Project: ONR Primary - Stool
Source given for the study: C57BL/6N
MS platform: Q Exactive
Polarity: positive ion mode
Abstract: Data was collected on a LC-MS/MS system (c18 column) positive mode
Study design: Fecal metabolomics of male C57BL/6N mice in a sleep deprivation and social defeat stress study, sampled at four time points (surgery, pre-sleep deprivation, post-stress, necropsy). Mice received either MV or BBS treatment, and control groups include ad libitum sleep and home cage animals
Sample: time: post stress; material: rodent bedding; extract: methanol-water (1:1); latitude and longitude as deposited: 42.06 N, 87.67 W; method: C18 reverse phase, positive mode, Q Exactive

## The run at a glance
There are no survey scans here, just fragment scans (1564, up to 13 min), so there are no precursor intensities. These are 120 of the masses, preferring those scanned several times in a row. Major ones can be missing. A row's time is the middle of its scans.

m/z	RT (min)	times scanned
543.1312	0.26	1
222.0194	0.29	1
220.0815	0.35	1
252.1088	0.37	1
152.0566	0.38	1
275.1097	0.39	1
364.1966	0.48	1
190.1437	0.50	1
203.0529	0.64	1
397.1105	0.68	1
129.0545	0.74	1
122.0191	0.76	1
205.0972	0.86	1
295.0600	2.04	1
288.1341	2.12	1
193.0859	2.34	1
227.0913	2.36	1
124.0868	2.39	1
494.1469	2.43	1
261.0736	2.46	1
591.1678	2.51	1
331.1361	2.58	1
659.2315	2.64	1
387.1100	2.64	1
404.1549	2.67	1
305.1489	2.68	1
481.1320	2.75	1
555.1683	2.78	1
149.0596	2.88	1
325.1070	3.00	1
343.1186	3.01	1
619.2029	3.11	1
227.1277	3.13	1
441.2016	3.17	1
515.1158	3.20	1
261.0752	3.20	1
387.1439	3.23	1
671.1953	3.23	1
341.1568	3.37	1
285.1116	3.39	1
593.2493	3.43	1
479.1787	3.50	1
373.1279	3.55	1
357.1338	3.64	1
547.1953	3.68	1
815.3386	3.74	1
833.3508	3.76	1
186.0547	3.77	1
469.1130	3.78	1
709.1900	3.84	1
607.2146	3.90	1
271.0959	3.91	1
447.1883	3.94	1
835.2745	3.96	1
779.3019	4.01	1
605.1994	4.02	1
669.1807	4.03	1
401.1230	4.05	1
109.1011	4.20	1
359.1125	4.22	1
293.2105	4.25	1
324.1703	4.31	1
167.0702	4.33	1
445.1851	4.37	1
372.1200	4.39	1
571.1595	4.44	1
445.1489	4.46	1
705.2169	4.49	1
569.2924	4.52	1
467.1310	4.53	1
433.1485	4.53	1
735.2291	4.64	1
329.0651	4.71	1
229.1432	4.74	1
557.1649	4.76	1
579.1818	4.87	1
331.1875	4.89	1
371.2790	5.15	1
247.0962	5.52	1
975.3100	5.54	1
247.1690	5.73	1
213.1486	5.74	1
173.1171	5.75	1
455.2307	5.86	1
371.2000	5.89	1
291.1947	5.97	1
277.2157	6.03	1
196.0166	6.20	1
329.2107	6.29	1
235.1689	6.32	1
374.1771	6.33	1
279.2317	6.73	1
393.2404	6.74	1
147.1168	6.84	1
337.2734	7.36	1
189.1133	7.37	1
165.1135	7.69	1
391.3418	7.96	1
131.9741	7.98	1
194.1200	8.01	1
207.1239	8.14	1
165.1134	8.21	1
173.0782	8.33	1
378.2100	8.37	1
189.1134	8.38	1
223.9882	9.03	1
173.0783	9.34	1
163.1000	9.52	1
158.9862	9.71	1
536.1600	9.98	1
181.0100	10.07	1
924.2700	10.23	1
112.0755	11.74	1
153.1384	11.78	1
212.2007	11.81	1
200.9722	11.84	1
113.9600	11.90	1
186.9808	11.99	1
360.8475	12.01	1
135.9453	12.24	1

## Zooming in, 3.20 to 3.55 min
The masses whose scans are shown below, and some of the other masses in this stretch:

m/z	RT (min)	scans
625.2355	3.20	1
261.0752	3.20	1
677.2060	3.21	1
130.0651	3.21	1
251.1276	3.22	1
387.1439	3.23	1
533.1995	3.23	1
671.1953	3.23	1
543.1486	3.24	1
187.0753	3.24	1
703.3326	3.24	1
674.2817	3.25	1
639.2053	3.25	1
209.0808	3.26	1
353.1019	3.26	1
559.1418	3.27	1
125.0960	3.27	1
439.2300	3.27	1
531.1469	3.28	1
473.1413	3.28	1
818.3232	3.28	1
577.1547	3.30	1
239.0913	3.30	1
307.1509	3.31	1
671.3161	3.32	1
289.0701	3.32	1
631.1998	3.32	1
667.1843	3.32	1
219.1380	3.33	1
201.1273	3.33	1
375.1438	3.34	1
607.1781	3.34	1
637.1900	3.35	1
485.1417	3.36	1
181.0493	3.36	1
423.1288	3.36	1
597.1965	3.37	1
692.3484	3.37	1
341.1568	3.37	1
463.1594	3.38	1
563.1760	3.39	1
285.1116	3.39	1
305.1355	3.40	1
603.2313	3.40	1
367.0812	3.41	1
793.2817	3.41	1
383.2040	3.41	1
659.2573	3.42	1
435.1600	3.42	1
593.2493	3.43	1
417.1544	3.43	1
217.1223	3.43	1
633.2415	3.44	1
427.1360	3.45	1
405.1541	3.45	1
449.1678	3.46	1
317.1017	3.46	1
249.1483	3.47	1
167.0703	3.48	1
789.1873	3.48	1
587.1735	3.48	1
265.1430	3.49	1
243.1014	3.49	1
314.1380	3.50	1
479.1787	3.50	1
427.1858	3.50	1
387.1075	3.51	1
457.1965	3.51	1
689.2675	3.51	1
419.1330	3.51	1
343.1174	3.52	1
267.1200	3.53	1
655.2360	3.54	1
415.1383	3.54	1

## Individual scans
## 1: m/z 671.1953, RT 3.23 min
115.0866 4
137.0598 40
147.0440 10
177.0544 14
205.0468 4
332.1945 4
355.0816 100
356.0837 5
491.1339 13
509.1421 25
Composition C33H35O15+; not identified further. Confidence 1.00.
Peak assignments: 137.0598 C8H9O2+; 147.0440 C9H7O2+; 177.0544 C10H9O3+; 355.0816 C19H15O7+; 491.1339 C27H23O9+; 509.1421 C27H25O10+

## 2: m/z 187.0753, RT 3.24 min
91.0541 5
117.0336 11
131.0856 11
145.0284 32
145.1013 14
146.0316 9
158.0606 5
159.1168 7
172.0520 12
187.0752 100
Composition C12H11O2+; not identified further. Confidence 0.99.
Peak assignments: 91.0541 C7H7+; 117.0336 C8H5O+; 131.0856 C10H11+; 145.0284 C9H5O2+; 172.0520 C11H8O2+•; 187.0752 precursor

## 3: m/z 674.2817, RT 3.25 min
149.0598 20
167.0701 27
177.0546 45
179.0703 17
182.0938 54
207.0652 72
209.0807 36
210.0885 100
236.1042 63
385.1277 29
Formula candidates: C34H44NO13+, score 0.14.

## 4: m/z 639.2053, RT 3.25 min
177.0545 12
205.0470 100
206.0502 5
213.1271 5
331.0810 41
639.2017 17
Ion C31H36NaO13+, likely [M+Na]+ of C31H36O13; structure open. A better scan would help confirm this. Confidence 0.75.
Peak assignments: 177.0545 C10H9O3+; 205.0470 C9H10NaO4+; 213.1271 C15H17O+; 331.0810 C17H15O7+; 639.2017 precursor

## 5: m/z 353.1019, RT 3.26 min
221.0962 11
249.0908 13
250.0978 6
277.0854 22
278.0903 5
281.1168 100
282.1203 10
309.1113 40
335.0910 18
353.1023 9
Composition C20H17O6+; not identified further. Confidence 0.97.
Peak assignments: 221.0962 C16H13O+; 249.0908 C17H13O2+; 277.0854 C18H13O3+; 281.1168 C18H17O3+; 309.1113 C19H17O4+; 335.0910 C20H15O5+; 353.1023 precursor

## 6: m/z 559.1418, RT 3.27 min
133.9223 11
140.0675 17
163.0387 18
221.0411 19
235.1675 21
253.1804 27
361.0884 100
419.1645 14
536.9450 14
Ion formula probably C25H28NaO13+. Confidence 0.86.
Structure candidates for C25H28O13 [M+Na]+, most likely first: 0.11 COc1cc(C(=O)OCC2OC3c4c(cc(OC)c(OC)c4OC)C(=O)OC3C(O)C2O)cc(OC)c1O; 0.89 something else
Peak assignments: 163.0387 C9H7O3+; 221.0411 C9H10NaO5+; 361.0884 C16H18NaO8+

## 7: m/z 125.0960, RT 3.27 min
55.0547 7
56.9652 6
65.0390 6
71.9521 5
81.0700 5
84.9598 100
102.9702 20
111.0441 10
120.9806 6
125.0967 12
Ion C8H13O+, likely [M+H]+ of C8H12O; structure open. Some main peaks are unassigned, so the spectrum may be mixed.

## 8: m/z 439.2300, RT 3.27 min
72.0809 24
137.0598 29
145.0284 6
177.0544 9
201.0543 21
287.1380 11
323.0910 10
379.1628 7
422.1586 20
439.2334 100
Small ions: 137.0598 C8H9O2+, 72.0809 C4H10N+.

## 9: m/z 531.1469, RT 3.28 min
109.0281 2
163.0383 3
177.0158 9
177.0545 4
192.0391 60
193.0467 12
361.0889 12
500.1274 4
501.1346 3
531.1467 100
Ion C24H28NaO12+, likely [M+Na]+ of C24H28O12; structure open. Confidence 0.98.
Structure candidates for C24H28O12 [M+Na]+, most likely first: 0.16 COc1cc(C=CC(=O)OCC2OC(Oc3c(OC)cc(O)cc3OC)C(O)C(O)C2O)ccc1O (in silico); 0.84 something else
Peak assignments: 109.0281 C6H5O2+; 163.0383 C9H7O3+; 177.0158 C7H6NaO4+; 177.0545 C10H9O3+; 192.0391 C8H9NaO4+•; 193.0467 C8H10NaO4+; 361.0889 C16H18NaO8+; 501.1346 C23H26NaO11+; 531.1467 precursor

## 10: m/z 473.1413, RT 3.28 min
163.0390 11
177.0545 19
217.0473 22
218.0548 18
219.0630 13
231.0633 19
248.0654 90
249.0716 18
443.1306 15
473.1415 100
Composition C22H26NaO10+; not identified further. Confidence 0.99.
Peak assignments: 163.0390 C9H7O3+; 177.0545 C10H9O3+; 217.0473 C10H10NaO4+; 218.0548 C10H11NaO4+•; 219.0630 C10H12NaO4+; 231.0633 C11H12NaO4+; 248.0654 C11H13NaO5+•; 443.1306 C21H24NaO9+; 473.1415 precursor

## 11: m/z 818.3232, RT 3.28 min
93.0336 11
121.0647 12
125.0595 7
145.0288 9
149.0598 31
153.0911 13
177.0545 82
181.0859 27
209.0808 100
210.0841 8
Small ions: 153.0911 C9H13O2+, 125.0595 C7H9O2+, 121.0647 C8H9O+, 93.0336 C6H5O+.

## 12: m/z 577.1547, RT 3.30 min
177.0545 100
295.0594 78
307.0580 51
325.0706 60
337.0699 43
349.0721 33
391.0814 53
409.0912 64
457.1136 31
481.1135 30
Composition C27H29O14+; not identified further. Confidence 1.00.
Structure candidates for C27H30O15 [M+H-H2O]+, most likely first: 0.22 Vicenin 2, O=c1cc(-c2ccc(O)cc2)oc2c(C3OC(CO)C(O)C(O)C3O)c(O)c(C3OC(CO)C(O)C(O)C3O)c(O)c12; 0.03 O=c1c(-c2ccc(O)cc2)coc2c(C3OC(CO)C(O)C(O)C3O)c(O)c(C3OC(CO)C(O)C(O)C3O)c(O)c12; 0.75 something else
Peak assignments: 177.0545 C10H9O3+; 295.0594 C17H11O5+; 325.0706 C18H13O6+; 337.0699 C19H13O6+; 409.0912 C22H17O8+; 457.1136 C23H21O10+; 481.1135 C25H21O10+

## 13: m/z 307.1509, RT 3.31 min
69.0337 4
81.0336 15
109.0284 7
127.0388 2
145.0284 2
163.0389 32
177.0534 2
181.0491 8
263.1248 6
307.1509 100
Ion formula probably C15H24NaO5+. This ion alone may not settle the call. Confidence 0.64.
Peak assignments: 69.0337 C4H5O+; 81.0336 C5H5O+; 109.0284 C6H5O2+; 127.0388 C6H7O3+; 145.0284 C9H5O2+; 163.0389 C9H7O3+; 181.0491 C9H9O4+; 263.1248 C13H20NaO4+; 307.1509 precursor

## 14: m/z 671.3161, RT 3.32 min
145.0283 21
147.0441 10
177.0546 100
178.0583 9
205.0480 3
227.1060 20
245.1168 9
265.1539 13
Composition C35H47N2O11+; not identified further. Confidence 0.91.
Peak assignments: 145.0283 C9H5O2+; 147.0441 C9H7O2+; 177.0546 C10H9O3+; 227.1060 C15H15O2+; 245.1168 C15H17O3+; 265.1539 C14H21N2O3+

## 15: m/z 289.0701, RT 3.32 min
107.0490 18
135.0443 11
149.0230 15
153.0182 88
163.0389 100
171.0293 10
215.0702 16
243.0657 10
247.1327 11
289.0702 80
[M+H]+ of C15H12O6. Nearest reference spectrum Eriodictyol, O=C1CC(c2ccc(O)c(O)c2)Oc2cc(O)cc(O)c21; the fit is partial, so an isomer is as likely. Could also be O=C1c2cc(O)cc(O)c2OCC1c1ccc(O)c(O)c1. (Flavonoids).
Peak assignments: 107.0490 C7H7O+; 135.0443 C8H7O2+; 153.0182 C7H5O4+; 163.0389 C9H7O3+; 171.0293 C7H7O5+; 289.0702 precursor

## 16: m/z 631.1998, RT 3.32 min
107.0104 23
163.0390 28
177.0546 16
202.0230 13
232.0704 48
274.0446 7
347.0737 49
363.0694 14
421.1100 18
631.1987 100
Ion C29H36NaO14+, likely [M+Na]+ of C29H36O14; structure open. Confidence 0.99.
Structure candidates for C29H36O14 [M+Na]+, most likely first: 0.14 COc1cc(C=CCO)cc(OC)c1OC(CO)COC1OC(COC(=O)C=Cc2ccc(O)c(O)c2)C(O)C(O)C1O (in silico); 0.86 something else
Peak assignments: 107.0104 C4H4NaO2+; 163.0390 C9H7O3+; 177.0546 C10H9O3+; 202.0230 C9H7NaO4+•; 232.0704 C11H13NaO4+•; 274.0446 C12H11NaO6+•; 347.0737 C15H16NaO8+; 363.0694 C15H16NaO9+; 421.1100 C18H22NaO10+; 631.1987 precursor

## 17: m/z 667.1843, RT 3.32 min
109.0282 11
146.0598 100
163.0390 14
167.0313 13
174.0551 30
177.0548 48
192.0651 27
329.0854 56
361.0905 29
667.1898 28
Composition C28H36NaO17+; not identified further. A better scan would help confirm this. Confidence 0.96.
Peak assignments: 109.0282 C6H5O2+; 163.0390 C9H7O3+; 167.0313 C6H8NaO4+; 177.0548 C10H9O3+; 329.0854 C14H17O9+; 667.1898 precursor

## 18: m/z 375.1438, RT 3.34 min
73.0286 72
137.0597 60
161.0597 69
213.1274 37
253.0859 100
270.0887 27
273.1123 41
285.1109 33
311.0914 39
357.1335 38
Tentatively COc1cc(C2Oc3c(OC)cc(C(=O)CCO)cc3C2CO)ccc1O or a related isomer (C20H22O7, [M+H]+). Confidence 0.50.
Structure candidates for C20H22O7 [M+H]+, most likely first: 0.36 COc1cc(C2Oc3c(OC)cc(C(=O)CCO)cc3C2CO)ccc1O; 0.64 something else
Peak assignments: 73.0286 C3H5O2+; 137.0597 C8H9O2+; 161.0597 C10H9O2+; 213.1274 C15H17O+; 253.0859 C16H13O3+; 270.0887 C16H14O4+•; 273.1123 C16H17O4+; 311.0914 C18H15O5+; 357.1335 C20H21O6+

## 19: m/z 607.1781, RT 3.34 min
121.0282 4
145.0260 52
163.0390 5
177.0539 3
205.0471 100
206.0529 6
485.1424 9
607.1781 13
Tentatively benzoylpaeoniflorin, CC12CC3(O)OC(O1)C1(COC(=O)c4ccccc4)C3CC21OC1OC(COC(=O)c2ccccc2)C(O)C(O)C1O or a related isomer (C30H32O12, [M+Na]+). Confidence 0.66.
Structure candidates for C30H32O12 [M+Na]+, most likely first: 0.23 benzoylpaeoniflorin, CC12CC3(O)OC(O1)C1(COC(=O)c4ccccc4)C3CC21OC1OC(COC(=O)c2ccccc2)C(O)C(O)C1O; 0.13 COC1OC2(C)CC(=O)C3CC2(OC2OC(OC(=O)c4ccccc4)C(O)C(O)C2O)C13COC(=O)c1ccccc1; 0.10 COC12CC3(C)OC(O1)C1(COC(=O)c4ccccc4)C2CC31OC1OC(OC(=O)c2ccccc2)C(O)C(O)C1O; 0.06 2'-O-Benzoylpaeoniflorin, CC12CC3(O)OC(O1)C1(COC(=O)c4ccccc4)C3CC21OC1OC(CO)C(O)C(O)C1OC(=O)c1ccccc1; 0.48 something else
Peak assignments: 145.0260 C7H6NaO2+; 163.0390 C9H7O3+; 205.0471 C9H10NaO4+; 607.1781 precursor

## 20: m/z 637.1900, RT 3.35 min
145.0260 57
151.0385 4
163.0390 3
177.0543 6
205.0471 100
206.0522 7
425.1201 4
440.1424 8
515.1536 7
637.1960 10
Ion C31H34NaO13+, likely [M+Na]+ of C31H34O13; structure open. Confidence 0.80.
Peak assignments: 145.0260 C7H6NaO2+; 177.0543 C10H9O3+; 205.0471 C9H10NaO4+; 637.1960 precursor

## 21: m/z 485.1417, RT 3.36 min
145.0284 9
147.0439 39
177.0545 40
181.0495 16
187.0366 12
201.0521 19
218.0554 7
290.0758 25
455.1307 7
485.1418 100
Ion C23H26NaO10+, likely [M+Na]+ of C23H26O10; structure open. Confidence 0.82.
Peak assignments: 145.0284 C9H5O2+; 147.0439 C9H7O2+; 177.0545 C10H9O3+; 181.0495 C9H9O4+; 187.0366 C9H8NaO3+; 201.0521 C10H10NaO3+; 218.0554 C10H11NaO4+•; 290.0758 C13H15NaO6+•; 455.1307 C22H24NaO9+; 485.1418 precursor

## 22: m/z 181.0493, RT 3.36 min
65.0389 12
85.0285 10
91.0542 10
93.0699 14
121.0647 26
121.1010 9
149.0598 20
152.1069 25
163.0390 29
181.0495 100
Tentatively Syringic acid, COc1cc(C(=O)O)cc(OC)c1O (C9H10O5, [M+H-H2O]+). Confidence 0.53.
Structure candidates for C9H10O5 [M+H-H2O]+, most likely first: 0.53 Syringic acid, COc1cc(C(=O)O)cc(OC)c1O; 0.47 something else
Peak assignments: 65.0389 C5H5+; 85.0285 C4H5O2+; 91.0542 C7H7+; 93.0699 C7H9+; 163.0390 C9H7O3+; 181.0495 precursor

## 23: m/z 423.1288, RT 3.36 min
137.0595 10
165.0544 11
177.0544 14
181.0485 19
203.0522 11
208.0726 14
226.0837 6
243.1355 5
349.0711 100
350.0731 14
Composition C20H23O10+; not identified further. This ion alone may not settle the call.

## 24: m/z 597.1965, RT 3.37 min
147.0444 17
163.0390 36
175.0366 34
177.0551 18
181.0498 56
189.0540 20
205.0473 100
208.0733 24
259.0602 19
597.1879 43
No confident match or formula.

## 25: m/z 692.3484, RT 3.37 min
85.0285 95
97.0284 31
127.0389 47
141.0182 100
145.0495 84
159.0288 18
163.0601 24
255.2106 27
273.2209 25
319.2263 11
Ion C32H54NO15+, likely [M+NH4]+ of C32H50O15; structure open. Confidence 0.93.
Peak assignments: 85.0285 C4H5O2+; 97.0284 C5H5O2+; 127.0389 C6H7O3+; 141.0182 C6H5O4+; 145.0495 C6H9O4+; 159.0288 C6H7O5+; 163.0601 C6H11O5+; 255.2106 C19H27+; 273.2209 C19H29O+; 319.2263 C20H31O3+

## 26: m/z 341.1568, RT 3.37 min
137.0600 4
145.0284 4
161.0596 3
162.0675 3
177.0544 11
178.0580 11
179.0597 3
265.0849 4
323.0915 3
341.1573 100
Small ions: 137.0600 C8H9O2+.

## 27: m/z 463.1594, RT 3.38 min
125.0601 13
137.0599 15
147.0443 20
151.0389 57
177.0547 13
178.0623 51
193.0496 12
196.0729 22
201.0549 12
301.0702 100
Comes out with scan 21, and the two masses fit one molecule, C23H26O10, as [M+Na]+ there and [M+H]+ here. The ion is then C23H27O10+.
Peak assignments: 125.0601 C7H9O2+; 137.0599 C8H9O2+; 147.0443 C9H7O2+; 151.0389 C8H7O3+; 177.0547 C10H9O3+; 178.0623 C10H10O3+•; 193.0496 C10H9O4+; 196.0729 C10H12O4+•; 201.0549 C12H9O3+; 301.0702 C16H13O6+

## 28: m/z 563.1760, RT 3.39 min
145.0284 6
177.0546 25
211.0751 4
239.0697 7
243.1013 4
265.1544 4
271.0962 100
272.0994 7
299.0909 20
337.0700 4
Ion formula probably C27H31O13+. Confidence 0.85.
Peak assignments: 145.0284 C9H5O2+; 177.0546 C10H9O3+; 211.0751 C14H11O2+; 239.0697 C15H11O3+; 243.1013 C15H15O3+; 271.0962 C16H15O4+; 299.0909 C17H15O5+

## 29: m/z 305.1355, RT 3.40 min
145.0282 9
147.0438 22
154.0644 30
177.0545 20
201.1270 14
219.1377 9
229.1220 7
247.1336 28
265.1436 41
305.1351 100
Ion formula probably C15H22NaO5+. This ion alone may not settle the call. Confidence 0.80.
Peak assignments: 145.0282 C9H5O2+; 147.0438 C9H7O2+; 177.0545 C10H9O3+; 201.1270 C14H17O+; 219.1377 C14H19O2+; 229.1220 C15H17O2+; 247.1336 C15H19O3+; 265.1436 C15H21O4+; 305.1351 precursor

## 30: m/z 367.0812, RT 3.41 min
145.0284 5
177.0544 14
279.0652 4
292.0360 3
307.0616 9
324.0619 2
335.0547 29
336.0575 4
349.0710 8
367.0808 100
Ion C20H15O7+, likely [M+H]+ of C20H14O7; structure open. Confidence 0.79.
Peak assignments: 145.0284 C9H5O2+; 177.0544 C10H9O3+; 279.0652 C17H11O4+; 335.0547 C19H11O6+; 349.0710 C20H13O6+; 367.0808 precursor

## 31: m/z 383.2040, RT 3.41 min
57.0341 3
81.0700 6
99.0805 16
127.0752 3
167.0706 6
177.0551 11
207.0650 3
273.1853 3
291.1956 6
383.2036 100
Ion formula probably C18H32NaO7+. A better scan would help confirm this. Confidence 0.88.
Peak assignments: 57.0341 C3H5O+; 81.0700 C6H9+; 99.0805 C6H11O+; 127.0752 C7H11O2+; 167.0706 C9H11O3+; 177.0551 C10H9O3+; 207.0650 C11H11O4+; 291.1956 C18H27O3+; 383.2036 precursor

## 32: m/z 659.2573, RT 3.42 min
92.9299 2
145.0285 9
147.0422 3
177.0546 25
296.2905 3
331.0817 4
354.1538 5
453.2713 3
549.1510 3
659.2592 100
Formula candidates: C34H40N2NaO10+, score 0.28.

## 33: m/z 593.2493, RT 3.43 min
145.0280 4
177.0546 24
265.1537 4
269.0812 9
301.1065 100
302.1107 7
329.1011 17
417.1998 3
Ion C32H37N2O9+, likely [M+H]+ of C32H36N2O9; structure open. Confidence 0.97. Likely class: Stilbenes.
Structure candidates for C32H36N2O9 [M+H]+, most likely first: 0.20 COc1cc(C=CC(=O)NCCCCNC(=O)C(=Cc2ccc(O)c(OC)c2)c2cc(OC)c(O)c(OC)c2)ccc1O (in silico); 0.80 something else
Peak assignments: 145.0280 C9H5O2+; 177.0546 C10H9O3+; 265.1537 C14H21N2O3+; 269.0812 C16H13O4+; 301.1065 C17H17O5+; 329.1011 C18H17O6+

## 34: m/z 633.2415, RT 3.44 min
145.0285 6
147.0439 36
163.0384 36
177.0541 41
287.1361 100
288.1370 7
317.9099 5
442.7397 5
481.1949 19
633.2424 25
Formula candidates: C29H42KN2O11+, score 0.22.

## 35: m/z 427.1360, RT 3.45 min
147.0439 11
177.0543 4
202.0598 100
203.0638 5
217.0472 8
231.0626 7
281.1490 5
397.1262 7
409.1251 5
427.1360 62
Ion C21H24NaO8+, likely [M+Na]+ of C21H24O8; structure open. Confidence 0.97.
Structure candidates for C21H24O8 [M+Na]+, most likely first: 0.14 COc1cc(C=CCO)ccc1OC(CO)C(=O)c1cc(OC)c(O)c(OC)c1 (in silico); 0.86 something else
Peak assignments: 147.0439 C9H7O2+; 177.0543 C10H9O3+; 202.0598 C10H11NaO3+•; 217.0472 C10H10NaO4+; 231.0626 C11H12NaO4+; 397.1262 C20H22NaO7+; 409.1251 C21H22NaO7+; 427.1360 precursor

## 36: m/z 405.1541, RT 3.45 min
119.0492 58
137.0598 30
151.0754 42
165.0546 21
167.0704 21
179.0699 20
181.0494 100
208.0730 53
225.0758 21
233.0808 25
Comes out with scan 35, and together they fit one molecule, C21H24O8, as [M+Na]+ there and [M+H]+ here. So this ion is probably C21H25O8+.
Structure candidates for C21H24O8 [M+H]+, most likely first: 0.14 COc1cc(C=CCO)ccc1OC(CO)C(=O)c1cc(OC)c(O)c(OC)c1 (in silico); 0.86 something else
Peak assignments: 119.0492 C8H7O+; 137.0598 C8H9O2+; 151.0754 C9H11O2+; 165.0546 C9H9O3+; 167.0704 C9H11O3+; 179.0699 C10H11O3+; 181.0494 C9H9O4+; 208.0730 C11H12O4+•; 225.0758 C11H13O5+; 233.0808 C13H13O4+

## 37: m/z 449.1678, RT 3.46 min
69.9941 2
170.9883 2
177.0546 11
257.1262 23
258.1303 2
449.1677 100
Ion C23H26N2NaO6+, likely [M+Na]+ of C23H26N2O6; structure open. This ion alone may not settle the call. Confidence 0.93.
Peak assignments: 177.0546 C10H9O3+; 257.1262 C13H18N2NaO2+; 449.1677 precursor

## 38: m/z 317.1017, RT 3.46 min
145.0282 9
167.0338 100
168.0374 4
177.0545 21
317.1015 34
Ion C17H17O6+, likely [M+H]+ of C17H16O6; structure open. Confidence 1.00.
Structure candidates for C17H16O6 [M+H]+, most likely first: 0.10 COc1cc(O)c(C(=O)C=Cc2ccc(O)c(OC)c2)c(O)c1; 0.08 Eriodictyol 7,3'-dimethyl ether, COc1cc(O)c2c(c1)OC(c1ccc(O)c(OC)c1)CC2=O; 0.82 something else
Peak assignments: 145.0282 C9H5O2+; 167.0338 C8H7O4+; 177.0545 C10H9O3+; 317.1015 precursor

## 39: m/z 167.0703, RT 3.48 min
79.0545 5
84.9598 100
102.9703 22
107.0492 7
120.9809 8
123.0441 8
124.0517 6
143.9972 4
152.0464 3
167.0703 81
Composition C9H11O3+; not identified further. A better scan would help confirm this. Some main peaks are unassigned, so the spectrum may be mixed.

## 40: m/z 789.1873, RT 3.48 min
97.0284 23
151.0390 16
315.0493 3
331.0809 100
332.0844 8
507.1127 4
Ion C36H37O20+, likely [M+H]+ of C36H36O20; structure open. Confidence 0.76.
Peak assignments: 97.0284 C5H5O2+; 151.0390 C8H7O3+; 331.0809 C17H15O7+; 507.1127 C23H23O13+

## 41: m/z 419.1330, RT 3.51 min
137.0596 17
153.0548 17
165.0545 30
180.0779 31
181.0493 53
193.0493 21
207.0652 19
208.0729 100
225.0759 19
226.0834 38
Ion C21H23O9+, likely [M+H]+ of C21H22O9; structure open. Confidence 0.98. Likely class: Organooxygen compounds.
Structure candidates for C21H22O9 [M+H]+, most likely first: 0.15 COc1cc(C=CC(=O)O)ccc1OC(CO)C(=O)c1cc(OC)c(O)c(OC)c1 (in silico); 0.85 something else
Peak assignments: 137.0596 C8H9O2+; 153.0548 C8H9O3+; 165.0545 C9H9O3+; 180.0779 C10H12O3+•; 181.0493 C9H9O4+; 193.0493 C10H9O4+; 207.0652 C11H11O4+; 208.0729 C11H12O4+•; 225.0759 C11H13O5+; 226.0834 C11H14O5+•

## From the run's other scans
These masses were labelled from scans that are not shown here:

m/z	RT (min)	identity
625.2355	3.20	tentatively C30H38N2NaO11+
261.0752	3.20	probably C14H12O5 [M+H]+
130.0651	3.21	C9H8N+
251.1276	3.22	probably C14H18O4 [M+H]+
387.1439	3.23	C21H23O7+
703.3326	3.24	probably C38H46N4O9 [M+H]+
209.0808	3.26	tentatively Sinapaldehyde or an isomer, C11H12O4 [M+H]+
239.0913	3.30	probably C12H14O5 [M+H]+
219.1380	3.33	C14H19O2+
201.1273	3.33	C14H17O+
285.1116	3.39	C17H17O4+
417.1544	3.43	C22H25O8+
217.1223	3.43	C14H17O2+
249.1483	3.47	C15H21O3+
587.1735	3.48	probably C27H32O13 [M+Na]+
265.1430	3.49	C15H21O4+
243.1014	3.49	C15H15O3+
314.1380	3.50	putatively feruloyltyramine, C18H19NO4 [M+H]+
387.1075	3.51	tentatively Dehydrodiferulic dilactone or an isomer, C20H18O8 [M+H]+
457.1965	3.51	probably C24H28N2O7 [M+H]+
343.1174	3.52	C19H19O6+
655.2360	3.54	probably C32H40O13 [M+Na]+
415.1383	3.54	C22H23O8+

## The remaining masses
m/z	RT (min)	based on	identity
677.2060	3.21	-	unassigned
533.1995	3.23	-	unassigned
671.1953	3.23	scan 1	C33H35O15+
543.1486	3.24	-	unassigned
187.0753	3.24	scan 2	C12H11O2+
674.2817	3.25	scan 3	unassigned
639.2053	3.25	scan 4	probably C31H36O13 [M+Na]+
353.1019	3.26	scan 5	C20H17O6+
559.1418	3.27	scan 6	tentatively C25H28NaO13+
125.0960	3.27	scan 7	probably C8H12O [M+H]+ (the spectrum may be mixed)
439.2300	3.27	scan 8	unassigned
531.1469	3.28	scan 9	probably C24H28O12 [M+Na]+
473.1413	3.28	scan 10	C22H26NaO10+
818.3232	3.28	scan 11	unassigned
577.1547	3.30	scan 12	C27H29O14+
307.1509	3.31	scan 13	tentatively C15H24NaO5+
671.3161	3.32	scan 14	C35H47N2O11+
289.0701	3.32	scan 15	tentatively Eriodictyol or an isomer, C15H12O6 [M+H]+
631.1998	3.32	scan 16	probably C29H36O14 [M+Na]+
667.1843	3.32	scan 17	probably C28H36NaO17+
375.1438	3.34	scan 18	tentatively COc1cc(C2Oc3c(OC)cc(C(=O)CCO)cc3C2CO)ccc1O or an isomer, C20H22O7 [M+H]+
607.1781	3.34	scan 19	tentatively benzoylpaeoniflorin or an isomer, C30H32O12 [M+Na]+
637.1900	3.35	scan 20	probably C31H34O13 [M+Na]+
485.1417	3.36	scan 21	probably C23H26O10 [M+Na]+
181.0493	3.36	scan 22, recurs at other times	tentatively Syringic acid, C9H10O5 [M+H-H2O]+ (perhaps background, or a peak's tail)
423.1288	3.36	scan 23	probably C20H23O10+
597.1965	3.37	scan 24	unassigned
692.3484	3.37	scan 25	probably C32H50O15 [M+NH4]+
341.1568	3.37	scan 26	unassigned
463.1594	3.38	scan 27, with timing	probably [M+H]+ of the molecule that gives 485.1417 (C23H26O10)
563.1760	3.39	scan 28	tentatively C27H31O13+
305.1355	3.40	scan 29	tentatively C15H22NaO5+
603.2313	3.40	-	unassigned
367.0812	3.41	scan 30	probably C20H14O7 [M+H]+
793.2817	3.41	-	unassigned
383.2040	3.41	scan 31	tentatively C18H32NaO7+
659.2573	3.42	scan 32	unassigned
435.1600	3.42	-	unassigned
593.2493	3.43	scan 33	probably C32H36N2O9 [M+H]+
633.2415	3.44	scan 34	unassigned
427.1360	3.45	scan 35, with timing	probably [M+Na]+ of the molecule that gives 405.1541 (C21H24O8)
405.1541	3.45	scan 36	probably C21H24O8 [M+H]+
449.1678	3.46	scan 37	probably C23H26N2O6 [M+Na]+
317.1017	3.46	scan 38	probably C17H16O6 [M+H]+
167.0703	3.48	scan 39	probably C9H11O3+ (the spectrum may be mixed)
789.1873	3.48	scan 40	probably C36H36O20 [M+H]+
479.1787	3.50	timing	probably [M+Na]+ of the molecule that gives 457.1965 (C24H28N2O7)
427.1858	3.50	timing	probably [M+H]+ of the molecule that gives 449.1678 (C23H26N2O6)
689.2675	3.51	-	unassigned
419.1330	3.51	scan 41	probably C21H22O9 [M+H]+
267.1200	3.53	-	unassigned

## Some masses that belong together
- At 3.36 min, 2 masses probably come from one molecule, C23H26O10: 485.1417 [M+Na]+ and 463.1594 [M+H]+.
- At 3.45 min, 2 masses probably come from one molecule, C21H24O8: 405.1541 [M+H]+ and 427.1360 [M+Na]+.
- At 3.46 min, 2 masses probably come from one molecule, C23H26N2O6: 449.1678 [M+Na]+ and 427.1858 [M+H]+.
- At 3.51 min, 2 masses probably come from one molecule, C24H28N2O7: 457.1965 [M+H]+ and 479.1787 [M+Na]+.